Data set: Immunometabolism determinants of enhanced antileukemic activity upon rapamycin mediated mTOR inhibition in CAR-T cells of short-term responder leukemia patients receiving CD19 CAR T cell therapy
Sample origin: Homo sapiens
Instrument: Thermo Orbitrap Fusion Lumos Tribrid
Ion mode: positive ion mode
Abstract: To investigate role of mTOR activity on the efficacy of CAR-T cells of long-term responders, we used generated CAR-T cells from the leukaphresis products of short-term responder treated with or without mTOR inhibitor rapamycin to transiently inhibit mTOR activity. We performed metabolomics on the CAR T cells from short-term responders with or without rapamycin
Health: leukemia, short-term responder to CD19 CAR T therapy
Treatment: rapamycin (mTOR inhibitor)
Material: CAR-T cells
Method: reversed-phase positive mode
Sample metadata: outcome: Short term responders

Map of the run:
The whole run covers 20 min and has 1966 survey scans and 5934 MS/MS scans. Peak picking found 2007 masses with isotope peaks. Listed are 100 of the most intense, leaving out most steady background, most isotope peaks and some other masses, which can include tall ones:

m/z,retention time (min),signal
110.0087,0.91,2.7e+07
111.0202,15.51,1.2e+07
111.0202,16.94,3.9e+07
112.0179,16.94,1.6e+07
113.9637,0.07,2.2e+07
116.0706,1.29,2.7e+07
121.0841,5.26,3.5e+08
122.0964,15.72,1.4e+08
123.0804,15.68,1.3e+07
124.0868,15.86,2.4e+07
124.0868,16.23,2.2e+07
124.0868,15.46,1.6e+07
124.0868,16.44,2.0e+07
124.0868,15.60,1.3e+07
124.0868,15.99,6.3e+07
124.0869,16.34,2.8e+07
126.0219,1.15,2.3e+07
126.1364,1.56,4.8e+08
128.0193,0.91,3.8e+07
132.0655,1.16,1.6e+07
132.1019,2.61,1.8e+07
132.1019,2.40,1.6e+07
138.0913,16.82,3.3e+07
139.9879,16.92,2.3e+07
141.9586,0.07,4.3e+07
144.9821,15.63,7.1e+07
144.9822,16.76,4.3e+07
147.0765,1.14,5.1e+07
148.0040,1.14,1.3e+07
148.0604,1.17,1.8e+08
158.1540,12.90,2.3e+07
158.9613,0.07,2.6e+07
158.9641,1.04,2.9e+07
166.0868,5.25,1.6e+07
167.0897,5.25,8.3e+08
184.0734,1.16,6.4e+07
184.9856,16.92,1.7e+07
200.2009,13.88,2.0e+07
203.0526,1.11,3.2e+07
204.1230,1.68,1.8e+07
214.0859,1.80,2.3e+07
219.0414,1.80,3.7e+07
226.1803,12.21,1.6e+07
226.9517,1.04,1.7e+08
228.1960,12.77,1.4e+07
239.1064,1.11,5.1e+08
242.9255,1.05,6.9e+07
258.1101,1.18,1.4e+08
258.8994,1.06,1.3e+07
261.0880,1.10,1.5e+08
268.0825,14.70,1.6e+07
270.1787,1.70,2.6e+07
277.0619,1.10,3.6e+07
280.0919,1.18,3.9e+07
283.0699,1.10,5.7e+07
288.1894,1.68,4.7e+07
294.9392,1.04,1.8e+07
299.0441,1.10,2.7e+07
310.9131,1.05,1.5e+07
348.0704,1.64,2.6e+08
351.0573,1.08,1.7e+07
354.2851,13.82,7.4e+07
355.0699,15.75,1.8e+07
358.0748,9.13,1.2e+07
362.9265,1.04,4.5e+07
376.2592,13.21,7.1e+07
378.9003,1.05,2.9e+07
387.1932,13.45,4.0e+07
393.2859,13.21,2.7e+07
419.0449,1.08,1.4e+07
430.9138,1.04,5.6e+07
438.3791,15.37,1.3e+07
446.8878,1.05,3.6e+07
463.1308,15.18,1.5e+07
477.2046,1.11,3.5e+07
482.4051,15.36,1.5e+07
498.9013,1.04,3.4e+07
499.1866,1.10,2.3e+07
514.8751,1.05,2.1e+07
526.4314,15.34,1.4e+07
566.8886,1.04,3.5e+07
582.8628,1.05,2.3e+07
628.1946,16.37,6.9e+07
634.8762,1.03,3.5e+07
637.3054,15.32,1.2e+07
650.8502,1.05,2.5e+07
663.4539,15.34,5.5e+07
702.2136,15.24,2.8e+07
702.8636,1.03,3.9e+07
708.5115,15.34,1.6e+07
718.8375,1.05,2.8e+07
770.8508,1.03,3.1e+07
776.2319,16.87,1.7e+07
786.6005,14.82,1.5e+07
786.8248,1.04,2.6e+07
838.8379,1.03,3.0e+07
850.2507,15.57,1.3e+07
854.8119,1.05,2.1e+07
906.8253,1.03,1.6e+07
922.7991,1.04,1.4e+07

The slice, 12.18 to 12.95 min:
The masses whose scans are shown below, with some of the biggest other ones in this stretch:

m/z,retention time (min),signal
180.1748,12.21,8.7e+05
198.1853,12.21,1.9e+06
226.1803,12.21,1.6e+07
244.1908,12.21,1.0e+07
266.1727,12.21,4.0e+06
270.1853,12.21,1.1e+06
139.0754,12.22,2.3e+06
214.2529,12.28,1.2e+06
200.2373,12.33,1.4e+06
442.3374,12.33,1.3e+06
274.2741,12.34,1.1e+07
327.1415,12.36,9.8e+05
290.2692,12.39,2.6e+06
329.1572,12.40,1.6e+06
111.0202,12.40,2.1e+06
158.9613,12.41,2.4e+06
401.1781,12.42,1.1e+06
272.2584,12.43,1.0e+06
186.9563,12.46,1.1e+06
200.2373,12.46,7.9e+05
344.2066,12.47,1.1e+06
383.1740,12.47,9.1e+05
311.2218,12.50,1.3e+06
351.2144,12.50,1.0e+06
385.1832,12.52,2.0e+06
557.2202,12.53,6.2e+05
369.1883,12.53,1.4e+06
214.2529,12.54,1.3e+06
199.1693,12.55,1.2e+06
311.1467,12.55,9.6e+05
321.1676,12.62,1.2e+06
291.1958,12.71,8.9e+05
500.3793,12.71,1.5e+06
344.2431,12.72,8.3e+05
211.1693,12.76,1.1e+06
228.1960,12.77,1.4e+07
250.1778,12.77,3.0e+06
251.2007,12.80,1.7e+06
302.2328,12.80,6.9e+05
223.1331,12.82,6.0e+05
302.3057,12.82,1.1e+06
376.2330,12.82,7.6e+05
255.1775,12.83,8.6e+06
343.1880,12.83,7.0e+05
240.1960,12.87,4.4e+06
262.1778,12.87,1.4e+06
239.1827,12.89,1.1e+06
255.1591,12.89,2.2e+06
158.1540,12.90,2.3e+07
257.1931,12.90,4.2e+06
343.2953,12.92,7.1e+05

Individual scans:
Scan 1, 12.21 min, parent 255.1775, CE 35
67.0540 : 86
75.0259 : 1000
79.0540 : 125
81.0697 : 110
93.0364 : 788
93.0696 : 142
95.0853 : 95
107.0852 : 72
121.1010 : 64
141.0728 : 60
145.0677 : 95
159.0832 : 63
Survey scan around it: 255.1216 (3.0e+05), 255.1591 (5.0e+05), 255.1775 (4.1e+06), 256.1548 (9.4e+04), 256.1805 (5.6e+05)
Tentative formulas, best first: C15H27OS+, score 0.90. Assuming C15H27OS+: fragment formulas: 159.0832 C8H15OS+, 145.0677 C7H13OS+, 141.0728 C8H13S+, 121.1010 C9H13+, 107.0852 C8H11+, 95.0853 C7H11+, 93.0696 C7H9+, 93.0364 C3H9OS+, 81.0697 C6H9+, 79.0540 C6H7+, 75.0259 C3H7S+, 67.0540 C5H7+.

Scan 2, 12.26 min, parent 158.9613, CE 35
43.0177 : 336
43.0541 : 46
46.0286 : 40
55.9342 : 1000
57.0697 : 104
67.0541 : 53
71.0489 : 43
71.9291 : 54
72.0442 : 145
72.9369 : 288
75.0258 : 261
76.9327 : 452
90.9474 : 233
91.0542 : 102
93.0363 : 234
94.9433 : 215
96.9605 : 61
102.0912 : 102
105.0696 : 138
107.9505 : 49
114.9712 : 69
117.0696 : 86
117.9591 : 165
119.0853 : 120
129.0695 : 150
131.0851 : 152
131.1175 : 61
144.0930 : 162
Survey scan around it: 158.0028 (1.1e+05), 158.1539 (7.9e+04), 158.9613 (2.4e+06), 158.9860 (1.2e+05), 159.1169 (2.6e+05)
Reads as salt cluster ion. Confidence 0.97.

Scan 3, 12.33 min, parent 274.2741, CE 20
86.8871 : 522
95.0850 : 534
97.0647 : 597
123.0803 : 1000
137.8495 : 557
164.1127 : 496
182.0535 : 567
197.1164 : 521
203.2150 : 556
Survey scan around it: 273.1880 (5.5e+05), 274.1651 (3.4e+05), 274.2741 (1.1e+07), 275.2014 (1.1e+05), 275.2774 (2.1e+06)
The ion is C16H36NO2+. This scan alone may not settle the call. Some main peaks are unassigned, so the spectrum may be mixed.

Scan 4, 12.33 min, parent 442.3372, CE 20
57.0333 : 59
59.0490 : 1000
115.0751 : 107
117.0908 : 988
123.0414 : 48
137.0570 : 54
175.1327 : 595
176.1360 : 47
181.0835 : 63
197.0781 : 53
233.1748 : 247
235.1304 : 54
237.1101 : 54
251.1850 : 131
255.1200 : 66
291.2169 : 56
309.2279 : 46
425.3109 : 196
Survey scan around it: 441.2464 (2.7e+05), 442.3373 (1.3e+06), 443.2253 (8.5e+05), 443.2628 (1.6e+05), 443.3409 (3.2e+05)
[M+NH4]+ of C21H44O8, probably PPG (7), CC(O)COC(C)COC(C)COC(C)COC(C)COC(C)COC(C)CO. Confidence 0.84. Likely class: Organooxygen compounds.
Possible structures for C21H44O8 [M+NH4]+ (probability): PPG (7), CC(O)COC(C)COC(C)COC(C)COC(C)COC(C)COC(C)CO (84%) | CC(O)COCC(C)OCC(C)OCC(C)OCC(C)OCC(C)OCC(C)O (3%) | something else (13%)
Peaks: 425.3109 C21H45O8+ loss of NH3 | 251.1850 C12H27O5+ | 233.1748 C12H25O4+ | 175.1327 C9H19O3+ | 117.0908 C6H13O2+ | 115.0751 C6H11O2+ | 59.0490 C3H7O+ | 57.0333 C3H5O+

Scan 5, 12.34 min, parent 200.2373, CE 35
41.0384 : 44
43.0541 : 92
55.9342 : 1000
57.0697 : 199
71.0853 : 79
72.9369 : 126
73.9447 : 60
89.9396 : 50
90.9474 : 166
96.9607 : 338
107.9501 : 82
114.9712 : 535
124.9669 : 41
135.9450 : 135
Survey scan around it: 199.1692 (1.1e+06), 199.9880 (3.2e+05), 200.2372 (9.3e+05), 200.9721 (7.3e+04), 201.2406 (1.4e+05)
Reads as inorganic or metal-containing ion. Confidence 0.80.

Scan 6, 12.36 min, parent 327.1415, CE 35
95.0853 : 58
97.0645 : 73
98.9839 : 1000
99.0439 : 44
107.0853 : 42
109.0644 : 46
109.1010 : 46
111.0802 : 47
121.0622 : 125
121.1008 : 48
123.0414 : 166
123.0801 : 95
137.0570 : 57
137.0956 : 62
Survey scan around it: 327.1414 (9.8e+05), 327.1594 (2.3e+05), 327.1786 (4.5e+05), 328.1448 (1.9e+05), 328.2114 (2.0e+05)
Likely formula C14H24O7 ([M+Na]+, ion C14H24NaO7+). This scan alone may not settle the call. Confidence 0.73. The spectrum may be mixed.
Peaks: 137.0956 C9H13O+ | 137.0570 C6H10NaO2+ | 123.0801 C8H11O+ | 123.0414 C5H8NaO2+ | 121.1008 C9H13+ | 121.0622 C6H10NaO+ | 111.0802 C7H11O+ | 109.1010 C8H13+ | 109.0644 C7H9O+ | 107.0853 C8H11+ | 99.0439 C5H7O2+ | 97.0645 C6H9O+ | 95.0853 C7H11+

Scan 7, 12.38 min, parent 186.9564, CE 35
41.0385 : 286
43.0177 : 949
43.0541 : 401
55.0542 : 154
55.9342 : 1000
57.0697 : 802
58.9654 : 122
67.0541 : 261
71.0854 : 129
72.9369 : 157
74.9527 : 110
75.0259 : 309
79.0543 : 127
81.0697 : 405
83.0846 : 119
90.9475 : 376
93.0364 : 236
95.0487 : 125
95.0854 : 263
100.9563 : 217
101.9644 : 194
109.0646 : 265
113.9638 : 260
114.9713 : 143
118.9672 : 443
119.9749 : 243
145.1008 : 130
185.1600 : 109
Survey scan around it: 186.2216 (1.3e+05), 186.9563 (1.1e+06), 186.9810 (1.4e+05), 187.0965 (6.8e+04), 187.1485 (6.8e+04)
Probably not a sample metabolite as such: iron adduct ion, FeC4H5NO4+. Confidence 0.92.

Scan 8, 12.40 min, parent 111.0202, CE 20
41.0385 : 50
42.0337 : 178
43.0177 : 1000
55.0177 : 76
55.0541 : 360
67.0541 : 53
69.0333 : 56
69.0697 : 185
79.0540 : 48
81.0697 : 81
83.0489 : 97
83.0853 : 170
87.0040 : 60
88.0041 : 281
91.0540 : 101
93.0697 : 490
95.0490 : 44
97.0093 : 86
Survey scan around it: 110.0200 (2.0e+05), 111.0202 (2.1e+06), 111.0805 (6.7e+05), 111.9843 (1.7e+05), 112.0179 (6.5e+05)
Small ions: 55.0177 C3H3O+, 43.0177 C2H3O+.

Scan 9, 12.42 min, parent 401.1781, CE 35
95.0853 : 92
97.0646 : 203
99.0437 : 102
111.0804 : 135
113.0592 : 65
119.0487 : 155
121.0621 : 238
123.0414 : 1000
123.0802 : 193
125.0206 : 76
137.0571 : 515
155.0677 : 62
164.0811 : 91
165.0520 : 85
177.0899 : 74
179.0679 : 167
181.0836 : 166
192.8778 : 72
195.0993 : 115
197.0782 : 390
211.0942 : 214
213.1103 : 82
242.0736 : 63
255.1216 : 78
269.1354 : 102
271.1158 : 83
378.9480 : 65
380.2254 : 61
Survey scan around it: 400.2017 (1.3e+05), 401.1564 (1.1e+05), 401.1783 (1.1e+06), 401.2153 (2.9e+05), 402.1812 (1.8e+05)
Tentative composition C17H30NaO9+. Confidence 0.59.
Peaks: 269.1354 C12H22NaO5+ | 255.1216 C13H19O5+ | 211.0942 C9H16NaO4+ | 197.0782 C8H14NaO4+ | 195.0993 C9H16NaO3+ | 181.0836 C8H14NaO3+ | 179.0679 C8H12NaO3+ | 177.0899 C11H13O2+ | 165.0520 C7H10NaO3+ | 155.0677 C6H12NaO3+ | 137.0571 C6H10NaO2+ | 125.0206 C4H6NaO3+ | 123.0802 C8H11O+ | 123.0414 C5H8NaO2+ | 121.0621 C6H10NaO+ | 119.0487 C8H7O+ | 113.0592 C6H9O2+ | 111.0804 C7H11O+ | 99.0437 C5H7O2+ | 97.0646 C6H9O+ | 95.0853 C7H11+

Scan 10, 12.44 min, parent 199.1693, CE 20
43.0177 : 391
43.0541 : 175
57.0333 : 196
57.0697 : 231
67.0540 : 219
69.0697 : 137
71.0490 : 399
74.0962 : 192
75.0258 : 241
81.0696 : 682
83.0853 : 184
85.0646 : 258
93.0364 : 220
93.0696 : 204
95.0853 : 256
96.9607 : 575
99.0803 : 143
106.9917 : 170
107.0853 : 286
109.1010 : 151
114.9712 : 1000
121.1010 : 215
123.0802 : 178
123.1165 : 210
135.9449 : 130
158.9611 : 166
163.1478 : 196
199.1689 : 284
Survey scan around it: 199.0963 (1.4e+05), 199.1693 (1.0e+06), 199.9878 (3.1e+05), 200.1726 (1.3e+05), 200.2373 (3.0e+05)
Likely formula C12H22O2 ([M+H]+, ion C12H23O2+). Confidence 0.99.
Peaks: 199.1689 C12H23O2+ (precursor) | 163.1478 C12H19+ loss of 2 H2O | 123.1165 C9H15+ loss of C3H8O2 | 121.1010 C9H13+ | 109.1010 C8H13+ loss of C4H10O2 | 107.0853 C8H11+ | 99.0803 C6H11O+ | 95.0853 C7H11+ | 93.0696 C7H9+ | 85.0646 C5H9O+ | 83.0853 C6H11+ | 81.0696 C6H9+ | 71.0490 C4H7O+ | 69.0697 C5H9+ | 67.0540 C5H7+ | 57.0697 C4H9+ | 57.0333 C3H5O+ | 43.0541 C3H7+ | 43.0177 C2H3O+

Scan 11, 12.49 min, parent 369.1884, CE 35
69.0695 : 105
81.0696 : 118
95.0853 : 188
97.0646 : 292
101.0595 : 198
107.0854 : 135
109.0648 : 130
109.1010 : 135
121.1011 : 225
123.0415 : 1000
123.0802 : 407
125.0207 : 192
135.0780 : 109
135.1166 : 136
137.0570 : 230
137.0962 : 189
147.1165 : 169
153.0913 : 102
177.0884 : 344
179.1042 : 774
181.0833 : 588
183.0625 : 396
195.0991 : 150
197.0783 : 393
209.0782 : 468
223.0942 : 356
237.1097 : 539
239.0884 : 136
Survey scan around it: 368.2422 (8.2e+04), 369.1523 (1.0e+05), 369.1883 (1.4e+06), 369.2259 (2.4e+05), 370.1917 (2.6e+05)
Likely formula C17H30O7 ([M+Na]+, ion C17H30NaO7+). Confidence 0.89.
Peaks: 239.0884 C10H16NaO5+ | 237.1097 C11H18NaO4+ | 223.0942 C10H16NaO4+ | 209.0782 C9H14NaO4+ | 197.0783 C8H14NaO4+ | 195.0991 C9H16NaO3+ | 183.0625 C7H12NaO4+ | 181.0833 C8H14NaO3+ | 179.1042 C9H16NaO2+ | 177.0884 C9H14NaO2+ | 153.0913 C9H13O2+ | 147.1165 C11H15+ | 137.0962 C9H13O+ | 137.0570 C6H10NaO2+ | 135.1166 C10H15+ | 135.0780 C7H12NaO+ | 125.0207 C4H6NaO3+ | 123.0802 C8H11O+ | 123.0415 C5H8NaO2+ | 121.1011 C9H13+ | 109.1010 C8H13+ | 109.0648 C7H9O+ | 107.0854 C8H11+ | 101.0595 C5H9O2+ | 97.0646 C6H9O+ | 95.0853 C7H11+ | 81.0696 C6H9+ | 69.0695 C5H9+

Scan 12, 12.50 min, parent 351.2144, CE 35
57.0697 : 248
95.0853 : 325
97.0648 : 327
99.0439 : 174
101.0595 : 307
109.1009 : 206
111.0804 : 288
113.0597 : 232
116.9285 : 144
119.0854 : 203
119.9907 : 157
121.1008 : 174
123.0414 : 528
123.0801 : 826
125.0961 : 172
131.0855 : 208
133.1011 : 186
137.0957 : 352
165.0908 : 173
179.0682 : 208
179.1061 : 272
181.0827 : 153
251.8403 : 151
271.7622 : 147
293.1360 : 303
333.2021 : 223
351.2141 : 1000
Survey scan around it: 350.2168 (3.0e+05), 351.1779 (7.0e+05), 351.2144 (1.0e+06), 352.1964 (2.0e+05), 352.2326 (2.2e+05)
Tentative composition C18H32NaO5+. This spectrum alone may not be enough to confirm it. Confidence 0.72.
Peaks: 351.2141 C18H32NaO5+ (precursor) | 333.2021 C18H30NaO4+ loss of H2O | 293.1360 C14H22NaO5+ loss of C4H10 | 181.0827 C8H14NaO3+ | 179.1061 C11H15O2+ | 179.0682 C8H12NaO3+ | 165.0908 C10H13O2+ | 137.0957 C9H13O+ | 133.1011 C10H13+ | 131.0855 C10H11+ | 125.0961 C8H13O+ | 123.0801 C8H11O+ | 123.0414 C5H8NaO2+ | 121.1008 C9H13+ | 119.0854 C9H11+ | 113.0597 C6H9O2+ | 111.0804 C7H11O+ | 109.1009 C8H13+ | 101.0595 C5H9O2+ | 99.0439 C5H7O2+ | 97.0648 C6H9O+ | 95.0853 C7H11+ | 57.0697 C4H9+

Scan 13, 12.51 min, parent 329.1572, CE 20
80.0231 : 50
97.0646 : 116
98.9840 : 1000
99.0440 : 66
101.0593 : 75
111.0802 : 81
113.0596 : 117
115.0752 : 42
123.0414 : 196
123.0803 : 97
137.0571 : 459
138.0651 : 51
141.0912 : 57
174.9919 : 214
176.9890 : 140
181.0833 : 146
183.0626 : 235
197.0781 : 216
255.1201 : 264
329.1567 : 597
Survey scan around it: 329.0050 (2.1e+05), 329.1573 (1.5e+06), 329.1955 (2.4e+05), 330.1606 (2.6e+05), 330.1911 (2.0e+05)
Small ions: 141.0912 C8H13O2+, 123.0803 C8H11O+, 113.0596 C6H9O2+, 111.0802 C7H11O+, 101.0593 C5H9O2+, 99.0440 C5H7O2+, 97.0646 C6H9O+. Tentative formulas, best first: C14H26NaO7+, score 0.22.

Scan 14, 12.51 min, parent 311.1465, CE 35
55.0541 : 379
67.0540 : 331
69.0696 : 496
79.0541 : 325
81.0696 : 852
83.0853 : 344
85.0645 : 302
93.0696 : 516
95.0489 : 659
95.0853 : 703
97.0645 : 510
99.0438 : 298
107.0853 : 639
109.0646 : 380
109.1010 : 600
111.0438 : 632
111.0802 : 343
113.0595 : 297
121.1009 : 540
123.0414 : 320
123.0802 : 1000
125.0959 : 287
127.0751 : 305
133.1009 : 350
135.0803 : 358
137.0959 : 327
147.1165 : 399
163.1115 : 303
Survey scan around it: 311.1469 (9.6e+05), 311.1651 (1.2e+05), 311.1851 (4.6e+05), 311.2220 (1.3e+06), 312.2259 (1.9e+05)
Tentative composition C14H24NaO6+. This spectrum alone may not be enough to confirm it. Confidence 0.66. The spectrum may be mixed.
Peaks: 163.1115 C11H15O+ | 147.1165 C11H15+ | 137.0959 C9H13O+ | 135.0803 C9H11O+ | 133.1009 C10H13+ | 127.0751 C7H11O2+ | 125.0959 C8H13O+ | 123.0802 C8H11O+ | 123.0414 C5H8NaO2+ | 121.1009 C9H13+ | 113.0595 C6H9O2+ | 111.0802 C7H11O+ | 111.0438 C6H7O2+ | 109.1010 C8H13+ | 109.0646 C7H9O+ | 107.0853 C8H11+ | 99.0438 C5H7O2+ | 97.0645 C6H9O+ | 95.0853 C7H11+ | 95.0489 C6H7O+ | 93.0696 C7H9+ | 85.0645 C5H9O+ | 83.0853 C6H11+ | 81.0696 C6H9+ | 79.0541 C6H7+ | 69.0696 C5H9+ | 67.0540 C5H7+ | 55.0541 C4H7+

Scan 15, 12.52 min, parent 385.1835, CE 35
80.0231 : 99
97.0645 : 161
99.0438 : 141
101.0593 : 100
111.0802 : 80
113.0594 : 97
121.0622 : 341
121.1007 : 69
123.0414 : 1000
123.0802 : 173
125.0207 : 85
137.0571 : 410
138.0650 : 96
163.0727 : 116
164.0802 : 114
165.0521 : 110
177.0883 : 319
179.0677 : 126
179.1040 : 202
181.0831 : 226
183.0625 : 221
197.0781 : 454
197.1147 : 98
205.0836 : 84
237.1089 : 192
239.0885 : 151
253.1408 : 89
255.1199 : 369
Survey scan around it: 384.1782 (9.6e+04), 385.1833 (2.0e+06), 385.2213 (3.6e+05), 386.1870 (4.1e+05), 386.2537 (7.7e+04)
Tentative composition C17H30NaO8+. Confidence 0.62.
Peaks: 255.1199 C11H20NaO5+ | 253.1408 C12H22NaO4+ | 239.0885 C10H16NaO5+ | 237.1089 C11H18NaO4+ | 205.0836 C10H14NaO3+ | 197.1147 C9H18NaO3+ | 197.0781 C8H14NaO4+ | 183.0625 C7H12NaO4+ | 181.0831 C8H14NaO3+ | 179.1040 C9H16NaO2+ | 179.0677 C8H12NaO3+ | 177.0883 C9H14NaO2+ | 165.0521 C7H10NaO3+ | 163.0727 C8H12NaO2+ | 137.0571 C6H10NaO2+ | 125.0207 C4H6NaO3+ | 123.0802 C8H11O+ | 123.0414 C5H8NaO2+ | 121.1007 C9H13+ | 121.0622 C6H10NaO+ | 113.0594 C6H9O2+ | 111.0802 C7H11O+ | 101.0593 C5H9O2+ | 99.0438 C5H7O2+ | 97.0645 C6H9O+

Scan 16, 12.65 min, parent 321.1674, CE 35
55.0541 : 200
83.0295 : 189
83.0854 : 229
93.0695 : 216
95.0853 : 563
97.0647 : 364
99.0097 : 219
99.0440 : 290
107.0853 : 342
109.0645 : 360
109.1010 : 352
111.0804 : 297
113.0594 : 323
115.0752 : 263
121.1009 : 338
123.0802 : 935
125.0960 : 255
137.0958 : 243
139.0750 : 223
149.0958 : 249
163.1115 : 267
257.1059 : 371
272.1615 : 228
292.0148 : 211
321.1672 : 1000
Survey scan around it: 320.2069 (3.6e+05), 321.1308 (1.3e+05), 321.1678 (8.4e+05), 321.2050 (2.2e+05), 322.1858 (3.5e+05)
The ion is C16H26NaO5+. This ion alone may not settle the call. Confidence 0.90.
Peaks: 321.1672 C16H26NaO5+ (precursor) | 163.1115 C11H15O+ | 149.0958 C10H13O+ | 139.0750 C8H11O2+ | 137.0958 C9H13O+ | 125.0960 C8H13O+ | 123.0802 C8H11O+ | 121.1009 C9H13+ | 115.0752 C6H11O2+ | 113.0594 C6H9O2+ | 111.0804 C7H11O+ | 109.1010 C8H13+ | 109.0645 C7H9O+ | 107.0853 C8H11+ | 99.0440 C5H7O2+ | 97.0647 C6H9O+ | 95.0853 C7H11+ | 93.0695 C7H9+ | 83.0854 C6H11+ | 55.0541 C4H7+

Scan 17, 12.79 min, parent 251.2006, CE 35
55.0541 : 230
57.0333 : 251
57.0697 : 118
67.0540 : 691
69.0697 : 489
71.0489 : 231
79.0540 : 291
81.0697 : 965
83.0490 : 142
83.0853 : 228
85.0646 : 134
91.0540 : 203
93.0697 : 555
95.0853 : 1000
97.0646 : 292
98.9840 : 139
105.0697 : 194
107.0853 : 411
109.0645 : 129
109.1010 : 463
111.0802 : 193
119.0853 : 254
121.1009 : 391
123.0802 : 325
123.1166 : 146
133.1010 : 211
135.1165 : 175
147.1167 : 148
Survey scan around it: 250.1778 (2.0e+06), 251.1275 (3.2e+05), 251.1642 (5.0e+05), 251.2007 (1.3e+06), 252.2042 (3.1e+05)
The ion is C16H27O2+. Confidence 1.00. Likely class: Fatty Acyls.
Peaks: 147.1167 C11H15+ | 135.1165 C10H15+ | 133.1010 C10H13+ | 123.1166 C9H15+ | 123.0802 C8H11O+ | 121.1009 C9H13+ | 119.0853 C9H11+ | 111.0802 C7H11O+ | 109.1010 C8H13+ | 109.0645 C7H9O+ | 107.0853 C8H11+ | 105.0697 C8H9+ | 97.0646 C6H9O+ | 95.0853 C7H11+ | 93.0697 C7H9+ | 91.0540 C7H7+ | 85.0646 C5H9O+ | 83.0853 C6H11+ | 83.0490 C5H7O+ | 81.0697 C6H9+ | 79.0540 C6H7+ | 71.0489 C4H7O+ | 69.0697 C5H9+ | 67.0540 C5H7+ | 57.0697 C4H9+ | 57.0333 C3H5O+ | 55.0541 C4H7+

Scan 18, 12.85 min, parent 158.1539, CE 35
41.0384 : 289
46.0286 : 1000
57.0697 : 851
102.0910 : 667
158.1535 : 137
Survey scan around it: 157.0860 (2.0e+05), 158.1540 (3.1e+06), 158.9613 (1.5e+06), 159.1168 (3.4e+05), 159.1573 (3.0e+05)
Likely formula C9H19NO ([M+H]+, ion C9H20NO+). Confidence 0.99. Likely class: Carboxylic acids and derivatives.
Peaks: 158.1535 C9H20NO+ (precursor) | 102.0910 C5H12NO+ loss of C4H8 | 57.0697 C4H9+ | 46.0286 CH4NO+ | 41.0384 C3H5+

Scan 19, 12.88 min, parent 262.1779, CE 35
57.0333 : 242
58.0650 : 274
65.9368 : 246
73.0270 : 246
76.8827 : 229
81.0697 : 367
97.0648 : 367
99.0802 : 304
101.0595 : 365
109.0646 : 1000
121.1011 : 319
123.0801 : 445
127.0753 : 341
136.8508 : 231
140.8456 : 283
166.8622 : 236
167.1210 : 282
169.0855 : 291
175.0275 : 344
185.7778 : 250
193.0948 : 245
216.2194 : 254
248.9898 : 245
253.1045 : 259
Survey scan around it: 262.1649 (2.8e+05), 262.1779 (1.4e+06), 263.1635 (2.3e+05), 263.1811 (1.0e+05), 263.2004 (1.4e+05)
The ion is C14H25NNaO2+. This ion alone may not settle the call. Confidence 0.97.
Peaks: 127.0753 C7H11O2+ | 123.0801 C8H11O+ | 121.1011 C9H13+ | 109.0646 C7H9O+ | 101.0595 C5H9O2+ | 99.0802 C6H11O+ | 97.0648 C6H9O+ | 81.0697 C6H9+ | 58.0650 C3H8N+ | 57.0333 C3H5O+

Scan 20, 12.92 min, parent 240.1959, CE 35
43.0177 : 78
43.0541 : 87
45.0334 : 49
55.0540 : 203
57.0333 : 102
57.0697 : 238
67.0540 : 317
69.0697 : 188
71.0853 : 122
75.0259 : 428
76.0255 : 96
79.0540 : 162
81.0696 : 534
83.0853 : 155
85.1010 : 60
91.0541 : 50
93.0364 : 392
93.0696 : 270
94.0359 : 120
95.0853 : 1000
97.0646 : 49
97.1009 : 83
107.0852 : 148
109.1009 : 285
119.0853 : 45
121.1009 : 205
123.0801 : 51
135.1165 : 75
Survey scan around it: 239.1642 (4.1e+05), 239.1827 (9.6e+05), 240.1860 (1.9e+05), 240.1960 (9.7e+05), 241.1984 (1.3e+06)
Small ions: 135.1165 C10H15+, 123.0801 C8H11O+, 121.1009 C9H13+, 109.1009 C8H13+, 107.0852 C8H11+, 97.1009 C7H13+, 95.0853 C7H11+, 93.0696 C7H9+, 85.1010 C6H13+, 83.0853 C6H11+, 81.0696 C6H9+, 79.0540 C6H7+, 71.0853 C5H11+, 69.0697 C5H9+, 67.0540 C5H7+, 57.0697 C4H9+, 57.0333 C3H5O+, 55.0540 C4H7+, 43.0541 C3H7+, 43.0177 C2H3O+.

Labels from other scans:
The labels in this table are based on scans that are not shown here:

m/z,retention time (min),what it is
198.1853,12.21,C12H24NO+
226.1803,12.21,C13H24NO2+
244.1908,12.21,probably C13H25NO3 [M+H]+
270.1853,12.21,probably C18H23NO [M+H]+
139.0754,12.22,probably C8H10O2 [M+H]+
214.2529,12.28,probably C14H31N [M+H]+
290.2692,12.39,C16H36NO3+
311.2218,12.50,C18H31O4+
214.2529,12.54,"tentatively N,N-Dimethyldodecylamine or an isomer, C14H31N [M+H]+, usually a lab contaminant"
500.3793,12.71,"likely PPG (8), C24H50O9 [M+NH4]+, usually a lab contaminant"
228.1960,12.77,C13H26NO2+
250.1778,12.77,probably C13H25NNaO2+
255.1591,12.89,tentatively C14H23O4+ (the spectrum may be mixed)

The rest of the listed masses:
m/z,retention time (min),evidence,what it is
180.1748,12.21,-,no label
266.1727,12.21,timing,probably [M+Na]+ of the molecule that gives 244.1908 (C13H25NO3)
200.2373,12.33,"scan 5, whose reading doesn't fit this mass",no label
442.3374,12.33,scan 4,"likely PPG (7), C21H44O8 [M+NH4]+, usually a lab contaminant"
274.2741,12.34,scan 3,probably C16H36NO2+ (the spectrum may be mixed)
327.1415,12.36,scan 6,probably C14H24O7 [M+Na]+ (the spectrum may be mixed)
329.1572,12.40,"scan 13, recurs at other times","no label (perhaps background, or a peak's tail)"
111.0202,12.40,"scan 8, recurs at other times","no label (perhaps background, or a peak's tail)"
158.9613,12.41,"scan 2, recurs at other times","probably a salt cluster ion (perhaps background, or a peak's tail)"
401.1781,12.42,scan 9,tentatively C17H30NaO9+
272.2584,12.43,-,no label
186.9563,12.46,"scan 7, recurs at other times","probably an iron adduct ion (perhaps background, or a peak's tail)"
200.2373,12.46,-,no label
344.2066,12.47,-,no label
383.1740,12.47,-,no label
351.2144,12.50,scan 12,tentatively C18H32NaO5+
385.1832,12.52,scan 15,tentatively C17H30NaO8+
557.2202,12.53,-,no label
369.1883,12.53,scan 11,probably C17H30O7 [M+Na]+
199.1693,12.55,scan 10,probably C12H22O2 [M+H]+
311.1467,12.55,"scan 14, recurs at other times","tentatively C14H24NaO6+ (the spectrum may be mixed) (perhaps background, or a peak's tail)"
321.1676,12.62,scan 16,probably C16H26NaO5+
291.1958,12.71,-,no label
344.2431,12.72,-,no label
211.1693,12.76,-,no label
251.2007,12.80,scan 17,C16H27O2+
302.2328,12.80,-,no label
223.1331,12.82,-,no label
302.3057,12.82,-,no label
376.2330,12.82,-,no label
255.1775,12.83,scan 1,no label
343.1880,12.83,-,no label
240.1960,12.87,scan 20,no label
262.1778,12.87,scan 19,probably C14H25NNaO2+
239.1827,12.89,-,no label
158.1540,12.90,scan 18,probably C9H19NO [M+H]+
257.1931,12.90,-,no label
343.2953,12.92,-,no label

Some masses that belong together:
- At 12.21 min, 2 masses probably come from one molecule, C13H25NO3: 244.1908 [M+H]+ and 266.1727 [M+Na]+.